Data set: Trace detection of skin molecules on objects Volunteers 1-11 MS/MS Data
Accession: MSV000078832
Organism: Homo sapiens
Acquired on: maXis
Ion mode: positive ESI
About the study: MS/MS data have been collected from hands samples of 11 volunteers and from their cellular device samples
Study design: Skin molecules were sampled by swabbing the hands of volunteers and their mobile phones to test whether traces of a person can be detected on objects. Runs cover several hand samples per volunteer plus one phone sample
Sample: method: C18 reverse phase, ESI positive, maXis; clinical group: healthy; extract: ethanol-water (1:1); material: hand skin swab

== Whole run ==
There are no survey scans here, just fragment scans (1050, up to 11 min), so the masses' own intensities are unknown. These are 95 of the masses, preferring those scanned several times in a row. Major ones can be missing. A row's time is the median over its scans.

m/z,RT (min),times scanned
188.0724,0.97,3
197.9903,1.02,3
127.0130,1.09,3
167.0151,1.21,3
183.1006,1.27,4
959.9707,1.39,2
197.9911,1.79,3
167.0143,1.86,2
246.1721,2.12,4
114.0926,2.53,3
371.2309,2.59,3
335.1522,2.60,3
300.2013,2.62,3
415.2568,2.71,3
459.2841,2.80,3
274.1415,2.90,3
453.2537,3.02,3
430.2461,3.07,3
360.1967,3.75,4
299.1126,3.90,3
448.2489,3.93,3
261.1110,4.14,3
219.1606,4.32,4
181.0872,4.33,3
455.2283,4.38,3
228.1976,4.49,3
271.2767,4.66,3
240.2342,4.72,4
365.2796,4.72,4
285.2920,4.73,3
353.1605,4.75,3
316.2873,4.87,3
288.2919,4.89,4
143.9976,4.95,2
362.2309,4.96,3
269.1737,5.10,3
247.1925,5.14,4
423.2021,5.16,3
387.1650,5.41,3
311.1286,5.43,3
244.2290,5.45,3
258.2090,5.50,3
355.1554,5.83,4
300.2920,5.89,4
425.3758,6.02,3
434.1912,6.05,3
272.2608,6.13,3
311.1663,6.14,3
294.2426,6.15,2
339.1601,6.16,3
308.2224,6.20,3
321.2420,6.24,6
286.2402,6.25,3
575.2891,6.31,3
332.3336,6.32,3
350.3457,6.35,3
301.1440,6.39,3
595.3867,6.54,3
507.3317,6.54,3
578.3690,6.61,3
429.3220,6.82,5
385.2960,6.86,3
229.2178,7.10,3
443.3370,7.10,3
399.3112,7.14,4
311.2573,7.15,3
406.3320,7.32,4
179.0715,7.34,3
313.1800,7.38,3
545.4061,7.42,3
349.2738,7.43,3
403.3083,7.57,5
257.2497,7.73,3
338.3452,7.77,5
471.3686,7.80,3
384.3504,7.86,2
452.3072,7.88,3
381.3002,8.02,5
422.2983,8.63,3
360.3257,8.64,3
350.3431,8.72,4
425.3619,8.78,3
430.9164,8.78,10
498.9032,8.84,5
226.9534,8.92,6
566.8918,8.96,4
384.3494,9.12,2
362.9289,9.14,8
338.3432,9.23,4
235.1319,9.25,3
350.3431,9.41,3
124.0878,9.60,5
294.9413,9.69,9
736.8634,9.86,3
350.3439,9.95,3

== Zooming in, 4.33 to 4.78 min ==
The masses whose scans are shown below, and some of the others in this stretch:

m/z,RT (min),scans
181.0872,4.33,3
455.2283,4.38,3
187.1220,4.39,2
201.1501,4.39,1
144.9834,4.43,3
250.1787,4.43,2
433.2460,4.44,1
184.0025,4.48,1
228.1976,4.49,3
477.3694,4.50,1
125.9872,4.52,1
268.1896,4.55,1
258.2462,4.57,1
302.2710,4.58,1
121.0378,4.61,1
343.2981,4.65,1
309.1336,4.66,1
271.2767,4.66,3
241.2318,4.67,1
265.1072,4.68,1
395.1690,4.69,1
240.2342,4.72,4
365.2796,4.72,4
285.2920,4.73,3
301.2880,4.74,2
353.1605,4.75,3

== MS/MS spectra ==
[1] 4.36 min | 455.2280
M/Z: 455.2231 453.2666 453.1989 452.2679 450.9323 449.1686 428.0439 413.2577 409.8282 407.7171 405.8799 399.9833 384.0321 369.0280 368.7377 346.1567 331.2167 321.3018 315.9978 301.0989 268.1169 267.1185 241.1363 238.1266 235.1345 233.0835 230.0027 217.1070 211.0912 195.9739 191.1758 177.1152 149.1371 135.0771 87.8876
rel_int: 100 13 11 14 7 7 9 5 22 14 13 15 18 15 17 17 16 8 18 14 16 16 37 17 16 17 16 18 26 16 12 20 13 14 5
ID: Ion formula probably C21H36NaO9+. This ion alone may not settle the call. Some main peaks are unassigned, so the spectrum may be mixed.

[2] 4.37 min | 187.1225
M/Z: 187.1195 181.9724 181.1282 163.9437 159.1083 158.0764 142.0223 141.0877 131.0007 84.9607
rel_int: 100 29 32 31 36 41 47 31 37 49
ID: The ion is C10H16N2Na+. This ion alone may not settle the call. Some main peaks are unassigned, so the spectrum may be mixed.

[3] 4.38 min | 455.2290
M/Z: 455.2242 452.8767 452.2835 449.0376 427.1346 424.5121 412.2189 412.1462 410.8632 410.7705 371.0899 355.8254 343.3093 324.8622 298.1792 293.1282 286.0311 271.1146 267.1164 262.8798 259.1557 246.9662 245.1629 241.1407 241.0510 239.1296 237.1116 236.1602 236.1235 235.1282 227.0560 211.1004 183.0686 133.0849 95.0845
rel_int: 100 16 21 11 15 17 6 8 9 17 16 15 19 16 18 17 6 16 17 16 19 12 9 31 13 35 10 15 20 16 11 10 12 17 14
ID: The ion is C21H36NaO9+. This ion alone may not settle the call.

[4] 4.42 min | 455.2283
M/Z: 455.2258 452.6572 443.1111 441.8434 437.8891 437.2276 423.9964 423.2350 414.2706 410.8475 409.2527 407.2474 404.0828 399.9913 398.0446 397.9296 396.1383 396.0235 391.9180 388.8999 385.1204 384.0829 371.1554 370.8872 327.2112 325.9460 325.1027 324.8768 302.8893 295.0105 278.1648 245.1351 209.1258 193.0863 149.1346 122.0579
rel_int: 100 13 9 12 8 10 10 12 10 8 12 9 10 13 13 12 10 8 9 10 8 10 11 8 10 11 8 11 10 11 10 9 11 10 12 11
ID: Ion formula probably C21H36NaO9+. This ion alone may not settle the call. Some main peaks are unassigned, so the spectrum may be mixed.

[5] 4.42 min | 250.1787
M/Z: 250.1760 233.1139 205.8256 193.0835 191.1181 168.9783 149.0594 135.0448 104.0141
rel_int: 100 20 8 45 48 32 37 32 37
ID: Ion formula probably C13H25NNaO2+. This ion alone may not settle the call.

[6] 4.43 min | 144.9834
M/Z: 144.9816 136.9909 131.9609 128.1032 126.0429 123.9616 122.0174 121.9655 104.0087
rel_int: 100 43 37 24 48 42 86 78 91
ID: Ion formula probably C2H7ClO3P+. This scan alone may not settle the call. Some main peaks are unassigned, so the spectrum may be mixed.

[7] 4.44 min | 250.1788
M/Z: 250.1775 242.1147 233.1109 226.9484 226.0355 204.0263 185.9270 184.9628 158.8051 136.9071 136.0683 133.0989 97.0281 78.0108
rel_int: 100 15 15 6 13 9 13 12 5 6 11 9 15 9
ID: The ion is C13H25NNaO2+. This ion alone may not settle the call.

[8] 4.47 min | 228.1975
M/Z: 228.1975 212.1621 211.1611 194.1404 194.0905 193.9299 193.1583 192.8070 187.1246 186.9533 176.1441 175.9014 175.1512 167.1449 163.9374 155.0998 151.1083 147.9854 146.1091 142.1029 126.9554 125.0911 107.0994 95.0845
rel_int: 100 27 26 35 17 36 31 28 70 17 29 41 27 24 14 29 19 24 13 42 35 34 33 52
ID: Ion formula probably C13H26NO2+. Some main peaks are unassigned, so the spectrum may be mixed.

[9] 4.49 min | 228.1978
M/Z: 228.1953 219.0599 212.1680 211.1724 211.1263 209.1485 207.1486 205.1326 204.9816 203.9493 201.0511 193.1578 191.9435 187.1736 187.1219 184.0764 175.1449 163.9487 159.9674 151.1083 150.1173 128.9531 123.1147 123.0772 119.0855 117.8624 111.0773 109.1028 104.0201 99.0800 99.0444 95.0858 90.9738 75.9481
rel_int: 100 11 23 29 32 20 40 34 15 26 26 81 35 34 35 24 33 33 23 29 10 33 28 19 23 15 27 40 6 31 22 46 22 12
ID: The ion is C13H26NO2+. Some main peaks are unassigned, so the spectrum may be mixed.

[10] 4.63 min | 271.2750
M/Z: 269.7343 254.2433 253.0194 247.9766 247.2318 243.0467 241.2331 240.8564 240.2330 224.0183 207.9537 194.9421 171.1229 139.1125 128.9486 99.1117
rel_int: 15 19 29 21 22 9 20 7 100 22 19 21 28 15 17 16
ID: Ion formula probably C16H35N2O+. This scan alone may not settle the call.

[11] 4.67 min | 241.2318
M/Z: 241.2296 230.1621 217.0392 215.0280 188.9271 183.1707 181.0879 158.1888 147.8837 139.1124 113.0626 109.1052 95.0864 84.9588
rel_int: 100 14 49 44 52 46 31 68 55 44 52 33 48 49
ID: Unknown.

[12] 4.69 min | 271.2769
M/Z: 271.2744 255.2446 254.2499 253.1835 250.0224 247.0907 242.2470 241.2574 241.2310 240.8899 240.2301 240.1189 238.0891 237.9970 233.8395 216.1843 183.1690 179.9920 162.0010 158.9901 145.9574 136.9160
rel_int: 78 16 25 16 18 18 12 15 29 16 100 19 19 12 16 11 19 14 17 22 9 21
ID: C16H35N2O+; most likely C16H34N2O as [M+H]+. No structure assigned.

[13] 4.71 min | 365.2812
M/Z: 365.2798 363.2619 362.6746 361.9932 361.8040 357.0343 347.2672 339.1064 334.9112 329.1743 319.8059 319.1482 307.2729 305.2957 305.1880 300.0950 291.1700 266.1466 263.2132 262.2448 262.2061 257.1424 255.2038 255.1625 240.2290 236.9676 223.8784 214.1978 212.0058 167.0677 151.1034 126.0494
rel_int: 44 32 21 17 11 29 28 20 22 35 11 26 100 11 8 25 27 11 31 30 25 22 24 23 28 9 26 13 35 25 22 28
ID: Ion formula probably C19H38N2NaO3+. This scan alone may not settle the call.

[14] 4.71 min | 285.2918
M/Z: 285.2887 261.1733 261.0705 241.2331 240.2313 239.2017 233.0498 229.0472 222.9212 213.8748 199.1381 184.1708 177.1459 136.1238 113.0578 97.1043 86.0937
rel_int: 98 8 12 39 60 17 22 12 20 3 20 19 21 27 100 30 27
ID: Ion formula probably C17H37N2O+. This scan alone may not settle the call. Some main peaks are unassigned, so the spectrum may be mixed.

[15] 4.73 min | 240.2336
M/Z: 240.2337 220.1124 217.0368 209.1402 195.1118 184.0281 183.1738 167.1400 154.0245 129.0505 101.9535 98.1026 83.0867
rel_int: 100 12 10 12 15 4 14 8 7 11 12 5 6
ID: Ion formula probably C15H30NO+. Possibly formed in the source.

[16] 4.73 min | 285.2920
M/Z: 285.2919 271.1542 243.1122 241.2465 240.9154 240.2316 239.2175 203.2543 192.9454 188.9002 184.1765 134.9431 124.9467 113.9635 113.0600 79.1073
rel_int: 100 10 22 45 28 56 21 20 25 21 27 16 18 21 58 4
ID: Ion formula probably C17H37N2O+. This scan alone may not settle the call. Some main peaks are unassigned, so the spectrum may be mixed.

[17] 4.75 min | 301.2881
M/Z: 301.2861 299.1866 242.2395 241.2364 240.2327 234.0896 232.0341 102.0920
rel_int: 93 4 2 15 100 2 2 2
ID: C17H37N2O2+; most likely C17H36N2O2 as [M+H]+. No structure assigned. This scan alone may not settle the call. Estimated probability 0.83.
Ranked candidates: lauramidopropyl dimethylamine oxide, CCCCCCCCCCCC(=O)NCCC[N+](C)(C)[O-] as [M+H]+: 0.24; N-[3-(2-hydroxyethylamino)propyl]dodecanamide, CCCCCCCCCCCC(=O)NCCCNCCO as [M+H]+: 0.05; 3-(dodecanoylamino)propyl-hydroxy-dimethylazanium, CCCCCCCCCCCC(=O)NCCC[N+](C)(C)O as [M]+: 0.05; N-[2-(2-hydroxyethylamino)ethyl]tridecanamide, CCCCCCCCCCCCC(=O)NCCNCCO as [M+H]+: 0.04; N-[3-(2-aminoethoxy)propyl]dodecanamide, CCCCCCCCCCCC(=O)NCCCOCCN as [M+H]+: 0.04; none of these: 0.58
Peak formulas, by exact mass: m/z 240.2327 C15H30NO+ loss of C2H7NO; m/z 301.2861 C17H37N2O2+ precursor

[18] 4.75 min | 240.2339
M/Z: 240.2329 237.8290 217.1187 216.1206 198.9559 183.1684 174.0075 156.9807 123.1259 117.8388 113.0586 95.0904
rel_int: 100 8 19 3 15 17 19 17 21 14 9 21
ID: Ion formula probably C15H30NO+. Possibly formed in the source. Some main peaks are unassigned, so the spectrum may be mixed.

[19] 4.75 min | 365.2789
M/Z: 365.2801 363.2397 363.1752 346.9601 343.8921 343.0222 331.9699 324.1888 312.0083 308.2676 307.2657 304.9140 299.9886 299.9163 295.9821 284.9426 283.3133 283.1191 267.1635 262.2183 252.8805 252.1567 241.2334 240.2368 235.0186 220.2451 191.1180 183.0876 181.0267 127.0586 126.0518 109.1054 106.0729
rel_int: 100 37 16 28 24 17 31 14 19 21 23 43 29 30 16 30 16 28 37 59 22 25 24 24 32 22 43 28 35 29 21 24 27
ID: Ion formula probably C19H38N2NaO3+. This scan alone may not settle the call. Some main peaks are unassigned, so the spectrum may be mixed.

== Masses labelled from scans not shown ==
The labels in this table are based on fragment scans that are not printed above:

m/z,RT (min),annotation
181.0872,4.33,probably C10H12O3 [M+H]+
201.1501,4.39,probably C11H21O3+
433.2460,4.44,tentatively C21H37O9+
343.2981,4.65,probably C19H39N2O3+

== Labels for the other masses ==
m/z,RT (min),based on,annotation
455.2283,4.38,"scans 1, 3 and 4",tentatively C21H36NaO9+ (the spectrum may be mixed)
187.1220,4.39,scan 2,probably C10H16N2Na+ (the spectrum may be mixed)
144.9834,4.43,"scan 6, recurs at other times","tentatively C2H7ClO3P+ (the spectrum may be mixed) (perhaps background, or a peak's tail)"
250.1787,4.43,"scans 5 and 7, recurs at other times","tentatively C13H25NNaO2+ (perhaps background, or a peak's tail)"
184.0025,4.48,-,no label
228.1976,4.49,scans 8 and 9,tentatively C13H26NO2+ (the spectrum may be mixed)
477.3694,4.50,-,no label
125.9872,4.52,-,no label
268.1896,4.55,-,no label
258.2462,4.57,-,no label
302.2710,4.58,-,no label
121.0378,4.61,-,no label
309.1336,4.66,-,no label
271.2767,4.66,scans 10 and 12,probably C16H34N2O [M+H]+
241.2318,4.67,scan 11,no label
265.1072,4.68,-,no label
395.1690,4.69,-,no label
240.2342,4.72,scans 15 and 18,tentatively C15H30NO+
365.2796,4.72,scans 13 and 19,tentatively C19H38N2NaO3+
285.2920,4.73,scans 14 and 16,tentatively C17H37N2O+ (the spectrum may be mixed)
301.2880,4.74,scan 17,probably C17H36N2O2 [M+H]+
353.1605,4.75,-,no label